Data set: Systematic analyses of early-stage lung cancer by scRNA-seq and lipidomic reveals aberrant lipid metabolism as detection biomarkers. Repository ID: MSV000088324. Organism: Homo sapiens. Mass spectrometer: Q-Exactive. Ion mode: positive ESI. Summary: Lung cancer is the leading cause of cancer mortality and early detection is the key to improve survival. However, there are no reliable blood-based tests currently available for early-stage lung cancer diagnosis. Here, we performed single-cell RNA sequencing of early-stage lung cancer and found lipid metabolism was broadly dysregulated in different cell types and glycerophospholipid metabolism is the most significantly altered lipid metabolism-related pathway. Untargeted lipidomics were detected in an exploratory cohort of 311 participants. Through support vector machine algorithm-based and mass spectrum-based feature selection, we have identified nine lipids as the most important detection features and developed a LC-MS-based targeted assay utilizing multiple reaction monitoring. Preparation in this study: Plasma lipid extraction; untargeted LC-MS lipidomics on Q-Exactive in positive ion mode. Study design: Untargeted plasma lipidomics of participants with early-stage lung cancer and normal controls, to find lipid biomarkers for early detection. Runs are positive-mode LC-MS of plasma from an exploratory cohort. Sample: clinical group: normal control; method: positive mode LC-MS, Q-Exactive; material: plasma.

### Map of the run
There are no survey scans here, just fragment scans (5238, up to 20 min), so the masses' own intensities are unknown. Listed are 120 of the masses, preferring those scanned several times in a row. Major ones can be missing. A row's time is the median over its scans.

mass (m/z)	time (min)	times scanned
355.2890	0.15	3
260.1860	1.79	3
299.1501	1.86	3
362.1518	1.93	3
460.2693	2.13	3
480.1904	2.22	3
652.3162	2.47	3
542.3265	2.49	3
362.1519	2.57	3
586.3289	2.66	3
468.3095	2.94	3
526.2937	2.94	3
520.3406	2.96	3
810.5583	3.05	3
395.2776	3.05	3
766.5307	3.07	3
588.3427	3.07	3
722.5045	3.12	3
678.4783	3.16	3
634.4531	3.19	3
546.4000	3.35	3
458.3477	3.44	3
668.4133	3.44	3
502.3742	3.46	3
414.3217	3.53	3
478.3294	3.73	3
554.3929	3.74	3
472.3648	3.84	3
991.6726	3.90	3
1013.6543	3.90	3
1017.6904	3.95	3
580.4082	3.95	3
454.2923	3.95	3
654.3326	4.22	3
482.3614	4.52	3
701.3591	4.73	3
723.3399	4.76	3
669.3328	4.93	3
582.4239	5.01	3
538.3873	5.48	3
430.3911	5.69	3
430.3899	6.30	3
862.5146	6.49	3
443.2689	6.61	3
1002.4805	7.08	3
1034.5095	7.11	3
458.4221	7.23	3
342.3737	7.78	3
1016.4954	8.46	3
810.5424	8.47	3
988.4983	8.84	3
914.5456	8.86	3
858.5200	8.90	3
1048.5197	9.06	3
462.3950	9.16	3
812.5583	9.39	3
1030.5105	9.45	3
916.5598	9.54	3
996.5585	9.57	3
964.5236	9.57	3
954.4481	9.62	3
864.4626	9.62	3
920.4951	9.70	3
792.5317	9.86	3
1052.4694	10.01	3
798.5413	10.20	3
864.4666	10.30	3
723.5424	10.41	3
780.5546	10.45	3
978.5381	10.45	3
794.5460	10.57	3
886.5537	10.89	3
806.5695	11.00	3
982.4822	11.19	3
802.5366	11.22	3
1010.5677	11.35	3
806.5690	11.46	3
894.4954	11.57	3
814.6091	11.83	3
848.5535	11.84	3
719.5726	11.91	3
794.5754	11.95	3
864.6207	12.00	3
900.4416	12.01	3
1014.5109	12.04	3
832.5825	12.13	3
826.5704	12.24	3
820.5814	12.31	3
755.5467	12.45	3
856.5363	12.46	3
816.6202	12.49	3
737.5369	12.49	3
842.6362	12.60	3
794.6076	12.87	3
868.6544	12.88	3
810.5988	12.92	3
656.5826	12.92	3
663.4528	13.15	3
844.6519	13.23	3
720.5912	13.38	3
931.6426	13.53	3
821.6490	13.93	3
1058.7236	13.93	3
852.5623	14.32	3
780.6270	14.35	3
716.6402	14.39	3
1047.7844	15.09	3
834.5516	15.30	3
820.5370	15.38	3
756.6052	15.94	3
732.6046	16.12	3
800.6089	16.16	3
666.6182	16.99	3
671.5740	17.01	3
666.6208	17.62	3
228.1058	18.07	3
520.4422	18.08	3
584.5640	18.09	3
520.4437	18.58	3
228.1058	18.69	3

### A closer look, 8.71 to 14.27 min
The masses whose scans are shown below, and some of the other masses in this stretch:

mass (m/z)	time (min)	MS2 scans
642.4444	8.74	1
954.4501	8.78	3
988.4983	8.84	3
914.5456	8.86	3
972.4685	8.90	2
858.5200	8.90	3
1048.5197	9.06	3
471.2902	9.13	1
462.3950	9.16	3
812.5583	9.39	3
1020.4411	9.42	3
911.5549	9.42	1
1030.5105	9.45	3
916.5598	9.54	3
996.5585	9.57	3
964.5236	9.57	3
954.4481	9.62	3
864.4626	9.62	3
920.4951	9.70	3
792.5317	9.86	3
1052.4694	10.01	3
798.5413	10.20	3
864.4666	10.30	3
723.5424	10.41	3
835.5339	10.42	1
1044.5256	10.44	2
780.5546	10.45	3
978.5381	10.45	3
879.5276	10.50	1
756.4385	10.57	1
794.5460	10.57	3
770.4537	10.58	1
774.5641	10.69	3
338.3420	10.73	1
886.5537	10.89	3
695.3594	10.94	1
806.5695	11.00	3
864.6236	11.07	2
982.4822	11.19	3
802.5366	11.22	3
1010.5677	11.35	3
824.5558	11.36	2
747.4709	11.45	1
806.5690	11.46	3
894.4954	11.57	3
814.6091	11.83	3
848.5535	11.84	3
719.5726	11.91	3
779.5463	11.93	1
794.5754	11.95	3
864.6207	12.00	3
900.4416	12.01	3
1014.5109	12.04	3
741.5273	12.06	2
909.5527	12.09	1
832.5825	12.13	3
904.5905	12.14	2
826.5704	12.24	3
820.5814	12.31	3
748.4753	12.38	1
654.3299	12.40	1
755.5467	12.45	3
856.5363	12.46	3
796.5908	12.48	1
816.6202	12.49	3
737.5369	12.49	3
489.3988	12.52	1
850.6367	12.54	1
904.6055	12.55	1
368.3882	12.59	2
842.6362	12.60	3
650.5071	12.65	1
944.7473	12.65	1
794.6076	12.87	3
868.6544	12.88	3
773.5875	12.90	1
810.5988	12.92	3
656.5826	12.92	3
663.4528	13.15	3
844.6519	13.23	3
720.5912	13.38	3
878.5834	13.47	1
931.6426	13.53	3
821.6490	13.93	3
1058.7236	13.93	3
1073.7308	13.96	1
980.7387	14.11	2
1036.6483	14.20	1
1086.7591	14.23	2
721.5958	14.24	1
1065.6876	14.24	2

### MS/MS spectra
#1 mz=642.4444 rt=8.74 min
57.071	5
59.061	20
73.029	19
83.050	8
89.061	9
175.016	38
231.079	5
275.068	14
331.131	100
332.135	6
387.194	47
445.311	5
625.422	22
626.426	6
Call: Precursor loses NH3 to 625.422. Low-mass fragments fit 89.061 C4H9O2+, 73.029 C3H5O2+, 59.061 C2H7N2+.

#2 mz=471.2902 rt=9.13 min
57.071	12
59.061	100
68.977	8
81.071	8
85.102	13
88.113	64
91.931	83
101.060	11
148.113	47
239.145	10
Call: Low-mass fragments fit 148.113 C10H14N+, 88.113 C5H14N+, 85.102 C6H13+, 81.071 C6H9+, 59.061 C2H7N2+, 57.071 C4H9+.

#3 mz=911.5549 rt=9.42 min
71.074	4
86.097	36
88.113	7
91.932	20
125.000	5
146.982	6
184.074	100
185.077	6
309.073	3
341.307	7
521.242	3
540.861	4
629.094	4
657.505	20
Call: Low-mass fragments fit 88.113 C5H14N+, 86.097 C5H12N+.

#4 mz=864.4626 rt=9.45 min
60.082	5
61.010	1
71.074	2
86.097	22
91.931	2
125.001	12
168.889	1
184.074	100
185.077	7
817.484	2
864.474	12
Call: Low-mass fragments fit 86.097 C5H12N+, 60.082 C3H10N+.

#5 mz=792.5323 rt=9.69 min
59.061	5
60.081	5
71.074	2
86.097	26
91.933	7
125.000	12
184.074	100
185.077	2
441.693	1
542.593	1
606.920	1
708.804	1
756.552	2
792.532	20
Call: Low-mass fragments fit 86.097 C5H12N+, 60.081 C3H10N+, 59.061 C2H7N2+.

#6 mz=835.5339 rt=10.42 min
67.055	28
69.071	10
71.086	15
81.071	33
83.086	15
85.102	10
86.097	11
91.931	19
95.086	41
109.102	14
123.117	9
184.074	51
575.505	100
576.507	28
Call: Low-mass fragments fit 109.102 C8H13+, 95.086 C7H11+, 86.097 C5H12N+, 85.102 C6H13+, 83.086 C6H11+, 81.071 C6H9+, 71.086 C5H11+, 69.071 C5H9+, 67.055 C5H7+.

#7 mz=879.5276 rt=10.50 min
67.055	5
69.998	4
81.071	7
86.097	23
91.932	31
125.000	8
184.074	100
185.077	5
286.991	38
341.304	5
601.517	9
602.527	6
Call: Low-mass fragments fit 86.097 C5H12N+, 81.071 C6H9+, 67.055 C5H7+.

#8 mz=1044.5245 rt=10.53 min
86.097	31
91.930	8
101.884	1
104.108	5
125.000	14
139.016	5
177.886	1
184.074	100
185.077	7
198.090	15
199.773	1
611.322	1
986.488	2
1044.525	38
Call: Low-mass fragments fit 104.108 C5H14NO+, 86.097 C5H12N+.

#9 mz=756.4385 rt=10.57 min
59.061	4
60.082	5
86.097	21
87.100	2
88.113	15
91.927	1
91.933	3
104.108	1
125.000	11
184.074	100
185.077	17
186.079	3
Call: Low-mass fragments fit 88.113 C5H14N+, 86.097 C5H12N+.

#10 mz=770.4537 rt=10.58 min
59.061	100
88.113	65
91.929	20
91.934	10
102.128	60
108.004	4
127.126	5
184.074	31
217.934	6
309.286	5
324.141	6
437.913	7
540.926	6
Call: Low-mass fragments fit 102.128 C6H16N+, 88.113 C5H14N+, 59.061 C2H7N2+.

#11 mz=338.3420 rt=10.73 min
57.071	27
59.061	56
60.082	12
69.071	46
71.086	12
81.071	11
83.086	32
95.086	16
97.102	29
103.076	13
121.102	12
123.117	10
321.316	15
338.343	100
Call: Likely formula C22H43NO ([M+H]+, ion C22H44NO+). Estimated probability 0.78.
Assigned peaks:
57.071 = C4H9+
60.082 = C3H10N+
69.071 = C5H9+
71.086 = C5H11+
81.071 = C6H9+
83.086 = C6H11+
95.086 = C7H11+
97.102 = C7H13+
121.102 = C9H13+
123.117 = C9H15+
321.316 = C22H41O+ (NH3 lost)
338.343 = precursor

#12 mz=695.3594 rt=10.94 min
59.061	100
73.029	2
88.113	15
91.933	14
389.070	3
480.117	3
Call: Low-mass fragments fit 88.113 C5H14N+, 59.061 C2H7N2+.

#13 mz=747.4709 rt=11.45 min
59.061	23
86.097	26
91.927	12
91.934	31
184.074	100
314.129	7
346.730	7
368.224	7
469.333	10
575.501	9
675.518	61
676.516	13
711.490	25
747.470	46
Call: Low-mass fragments fit 86.097 C5H12N+, 59.061 C2H7N2+.

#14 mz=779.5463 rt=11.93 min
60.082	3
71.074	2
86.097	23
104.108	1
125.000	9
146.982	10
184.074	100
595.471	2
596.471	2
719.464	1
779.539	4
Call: Tentative composition C42H78NNaO8P+. What was isolated is the M+1 isotope of that ion. Estimated probability 0.72.

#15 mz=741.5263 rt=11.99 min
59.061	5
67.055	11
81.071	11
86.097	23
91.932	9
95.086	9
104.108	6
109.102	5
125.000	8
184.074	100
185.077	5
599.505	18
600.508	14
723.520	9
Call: Tentative composition C41H75NO8P+. What was isolated is the M+1 isotope of that ion. Estimated probability 0.82.

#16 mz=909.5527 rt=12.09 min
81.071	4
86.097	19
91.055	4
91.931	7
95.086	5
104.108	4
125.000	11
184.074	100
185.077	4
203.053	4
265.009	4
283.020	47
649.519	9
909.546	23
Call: Low-mass fragments fit 95.086 C7H11+, 86.097 C5H12N+.

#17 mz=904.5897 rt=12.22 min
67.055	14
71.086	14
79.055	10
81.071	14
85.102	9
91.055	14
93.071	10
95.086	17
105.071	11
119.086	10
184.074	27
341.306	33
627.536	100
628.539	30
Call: Tentative composition C47H87NO13P+. Estimated probability 0.54.
Assigned peaks:
67.055 = C5H7+
71.086 = C5H11+
79.055 = C6H7+
81.071 = C6H9+
85.102 = C6H13+
91.055 = C7H7+
93.071 = C7H9+
95.086 = C7H11+
105.071 = C8H9+
119.086 = C9H11+
184.074 = C5H15NO4P+
341.306 = C21H41O3+
627.536 = C41H71O4+

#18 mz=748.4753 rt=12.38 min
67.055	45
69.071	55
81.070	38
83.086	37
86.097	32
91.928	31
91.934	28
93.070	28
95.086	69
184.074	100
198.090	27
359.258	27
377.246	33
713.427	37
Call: Low-mass fragments fit 95.086 C7H11+, 93.070 C7H9+, 86.097 C5H12N+, 83.086 C6H11+, 81.070 C6H9+, 69.071 C5H9+, 67.055 C5H7+.

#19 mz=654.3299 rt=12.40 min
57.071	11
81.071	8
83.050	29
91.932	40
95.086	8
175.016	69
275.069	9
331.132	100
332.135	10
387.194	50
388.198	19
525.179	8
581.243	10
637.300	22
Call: Low-mass fragments fit 95.086 C7H11+, 81.071 C6H9+, 57.071 C4H9+.

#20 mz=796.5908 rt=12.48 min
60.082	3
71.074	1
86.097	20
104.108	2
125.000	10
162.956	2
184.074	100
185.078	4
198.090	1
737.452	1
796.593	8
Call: Tentative composition C45H83NO8P+. This scan alone may not settle the call. Estimated probability 0.52.
Assigned peaks:
86.097 = C5H12N+
125.000 = C2H6O4P+
184.074 = C5H15NO4P+
796.593 = precursor

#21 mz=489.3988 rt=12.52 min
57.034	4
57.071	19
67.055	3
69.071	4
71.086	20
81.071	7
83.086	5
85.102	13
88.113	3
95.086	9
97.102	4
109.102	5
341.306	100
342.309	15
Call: Tentative composition C27H54NO6+. What was isolated is the M+1 isotope of that ion. Estimated probability 0.68.

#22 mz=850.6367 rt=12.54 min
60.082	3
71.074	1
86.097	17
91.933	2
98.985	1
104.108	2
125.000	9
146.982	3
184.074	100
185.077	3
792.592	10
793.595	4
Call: Tentative composition C49H89NO8P+.
Assigned peaks:
86.097 = C5H12N+
125.000 = C2H6O4P+
184.074 = C5H15NO4P+
792.592 = C46H83NO7P+ (C3H6O lost)

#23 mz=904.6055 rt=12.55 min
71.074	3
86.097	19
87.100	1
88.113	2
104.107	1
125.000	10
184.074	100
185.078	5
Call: Tentative composition C51H87NO10P+. Estimated probability 0.81. Class: Glycerophospholipids.
Assigned peaks:
86.097 = C5H12N+
125.000 = C2H6O4P+
184.074 = C5H15NO4P+

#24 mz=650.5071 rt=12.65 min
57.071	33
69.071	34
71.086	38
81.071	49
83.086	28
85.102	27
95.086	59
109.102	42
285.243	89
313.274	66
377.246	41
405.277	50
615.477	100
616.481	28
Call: Precursor loses H2O + NH3 to 615.477. Low-mass fragments fit 109.102 C8H13+, 95.086 C7H11+, 85.102 C6H13+, 83.086 C6H11+, 81.071 C6H9+, 71.086 C5H11+, 69.071 C5H9+, 57.071 C4H9+. Tentative formulas, best first: C35H73NO7P+, score 0.08.

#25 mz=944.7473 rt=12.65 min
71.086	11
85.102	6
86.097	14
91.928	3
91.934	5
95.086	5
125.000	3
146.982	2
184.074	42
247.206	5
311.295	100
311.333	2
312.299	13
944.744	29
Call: Low-mass fragments fit 86.097 C5H12N+, 85.102 C6H13+, 71.086 C5H11+.

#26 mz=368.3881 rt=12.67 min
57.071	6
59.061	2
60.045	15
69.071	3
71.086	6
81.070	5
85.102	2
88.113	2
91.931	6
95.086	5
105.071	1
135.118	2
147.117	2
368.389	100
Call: Tentative composition C24H50NO+. Estimated probability 0.68.
Assigned peaks:
57.071 = C4H9+
60.045 = C2H6NO+
69.071 = C5H9+
71.086 = C5H11+
81.070 = C6H9+
85.102 = C6H13+
88.113 = C5H14N+
95.086 = C7H11+
135.118 = C10H15+
368.389 = precursor
Possible structures for C24H49NO [M+H]+ (probability):
0.41 N-docosylacetamide, CCCCCCCCCCCCCCCCCCCCCCNC(C)=O
0.59 other

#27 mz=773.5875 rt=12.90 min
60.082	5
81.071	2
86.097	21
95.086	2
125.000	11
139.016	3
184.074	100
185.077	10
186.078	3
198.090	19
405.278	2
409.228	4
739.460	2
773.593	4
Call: Tentative composition C42H82N2O8P+. This ion alone may not settle the call. Estimated probability 0.56.
Assigned peaks:
60.082 = C3H10N+
86.097 = C5H12N+
184.074 = C5H15NO4P+
198.090 = C6H17NO4P+
773.593 = precursor

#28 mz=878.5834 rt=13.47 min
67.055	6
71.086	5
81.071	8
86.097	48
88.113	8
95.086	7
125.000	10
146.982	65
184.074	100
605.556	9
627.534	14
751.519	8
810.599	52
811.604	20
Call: Tentative composition C47H86NNaO10P+. This ion alone may not settle the call. Estimated probability 0.70.
Assigned peaks:
67.055 = C5H7+
71.086 = C5H11+
81.071 = C6H9+
86.097 = C5H12N+
88.113 = C5H14N+
95.086 = C7H11+
146.982 = C2H5NaO4P+

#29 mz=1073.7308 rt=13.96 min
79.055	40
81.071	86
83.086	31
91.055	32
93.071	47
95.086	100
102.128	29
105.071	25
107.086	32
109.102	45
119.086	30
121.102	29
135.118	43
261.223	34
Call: Low-mass fragments fit 135.118 C10H15+, 121.102 C9H13+, 119.086 C9H11+, 109.102 C8H13+, 107.086 C8H11+, 105.071 C8H9+, 102.128 C6H16N+, 95.086 C7H11+, 93.071 C7H9+, 91.055 C7H7+, 83.086 C6H11+, 81.071 C6H9+, 79.055 C6H7+. Possible markers: 91.055 (benzyl or tropylium).

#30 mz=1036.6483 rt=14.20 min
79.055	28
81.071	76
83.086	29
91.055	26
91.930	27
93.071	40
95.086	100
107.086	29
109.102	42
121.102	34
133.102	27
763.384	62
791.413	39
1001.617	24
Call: Precursor loses H2O + NH3 to 1001.617. Low-mass fragments fit 133.102 C10H13+, 121.102 C9H13+, 109.102 C8H13+, 107.086 C8H11+, 95.086 C7H11+, 93.071 C7H9+, 91.055 C7H7+, 83.086 C6H11+, 81.071 C6H9+, 79.055 C6H7+. Possible markers: 91.055 (benzyl or tropylium).

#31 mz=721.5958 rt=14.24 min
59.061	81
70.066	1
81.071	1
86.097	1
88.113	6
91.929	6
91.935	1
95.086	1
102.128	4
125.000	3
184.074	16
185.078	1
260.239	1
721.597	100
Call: The ion is C42H82NaO7+. This ion alone may not settle the call.

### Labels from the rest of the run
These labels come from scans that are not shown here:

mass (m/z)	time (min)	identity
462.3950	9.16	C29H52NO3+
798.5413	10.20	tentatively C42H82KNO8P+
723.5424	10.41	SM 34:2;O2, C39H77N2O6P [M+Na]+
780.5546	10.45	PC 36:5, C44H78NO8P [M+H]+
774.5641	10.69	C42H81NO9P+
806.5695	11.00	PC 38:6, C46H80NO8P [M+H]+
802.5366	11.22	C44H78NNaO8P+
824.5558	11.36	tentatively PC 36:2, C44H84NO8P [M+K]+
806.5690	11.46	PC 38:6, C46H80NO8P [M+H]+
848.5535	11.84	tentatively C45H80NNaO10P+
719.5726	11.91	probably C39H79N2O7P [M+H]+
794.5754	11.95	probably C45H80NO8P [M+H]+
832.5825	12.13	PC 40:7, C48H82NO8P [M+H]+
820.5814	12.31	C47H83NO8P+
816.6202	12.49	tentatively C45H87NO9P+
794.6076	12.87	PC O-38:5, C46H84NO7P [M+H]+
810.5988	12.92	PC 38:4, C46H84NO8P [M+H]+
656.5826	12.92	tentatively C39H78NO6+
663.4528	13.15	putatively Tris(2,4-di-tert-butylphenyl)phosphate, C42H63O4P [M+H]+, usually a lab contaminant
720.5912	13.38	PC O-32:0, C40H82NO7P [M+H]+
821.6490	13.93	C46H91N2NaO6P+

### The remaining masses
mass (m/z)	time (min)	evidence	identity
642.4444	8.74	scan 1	unknown
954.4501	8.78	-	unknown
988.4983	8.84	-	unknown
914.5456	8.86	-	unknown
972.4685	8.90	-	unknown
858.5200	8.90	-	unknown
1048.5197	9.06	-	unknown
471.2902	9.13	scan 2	unknown
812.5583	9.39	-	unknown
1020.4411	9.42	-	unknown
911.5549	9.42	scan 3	unknown
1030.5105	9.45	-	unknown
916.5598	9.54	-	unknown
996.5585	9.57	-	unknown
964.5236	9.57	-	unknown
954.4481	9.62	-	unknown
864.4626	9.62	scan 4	unknown
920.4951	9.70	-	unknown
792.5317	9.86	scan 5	unknown
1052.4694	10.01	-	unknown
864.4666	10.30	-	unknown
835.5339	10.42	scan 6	unknown
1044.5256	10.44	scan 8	unknown
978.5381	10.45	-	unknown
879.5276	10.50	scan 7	unknown
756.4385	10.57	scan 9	unknown
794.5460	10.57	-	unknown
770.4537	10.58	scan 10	unknown
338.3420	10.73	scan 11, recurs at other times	probably C22H43NO [M+H]+ (perhaps background, or a peak's tail)
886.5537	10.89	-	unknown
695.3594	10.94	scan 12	unknown
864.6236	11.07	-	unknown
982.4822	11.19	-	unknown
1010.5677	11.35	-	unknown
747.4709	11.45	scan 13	unknown
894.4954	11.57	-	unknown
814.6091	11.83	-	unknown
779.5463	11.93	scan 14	perhaps an isotope peak of C42H78NNaO8P+
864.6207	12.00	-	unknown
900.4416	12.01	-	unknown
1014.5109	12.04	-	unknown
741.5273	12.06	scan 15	perhaps an isotope peak of C41H75NO8P+
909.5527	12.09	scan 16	unknown
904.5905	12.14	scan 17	tentatively C47H87NO13P+
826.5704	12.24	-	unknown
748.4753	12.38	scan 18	unknown
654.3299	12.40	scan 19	unknown
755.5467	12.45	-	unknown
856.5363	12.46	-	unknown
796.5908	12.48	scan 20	tentatively C45H83NO8P+
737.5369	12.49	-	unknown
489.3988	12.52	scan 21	perhaps an isotope peak of C27H54NO6+
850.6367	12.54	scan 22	tentatively C49H89NO8P+
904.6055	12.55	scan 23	tentatively C51H87NO10P+
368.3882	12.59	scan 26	tentatively C24H50NO+
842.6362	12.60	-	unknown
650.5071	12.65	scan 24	unknown
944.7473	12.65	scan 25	unknown
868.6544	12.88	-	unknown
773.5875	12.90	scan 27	tentatively C42H82N2O8P+
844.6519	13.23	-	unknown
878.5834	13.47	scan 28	tentatively C47H86NNaO10P+
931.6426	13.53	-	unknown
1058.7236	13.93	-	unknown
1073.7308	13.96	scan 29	unknown
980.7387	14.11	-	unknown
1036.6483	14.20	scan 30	unknown
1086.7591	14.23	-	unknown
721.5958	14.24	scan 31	probably C42H82NaO7+
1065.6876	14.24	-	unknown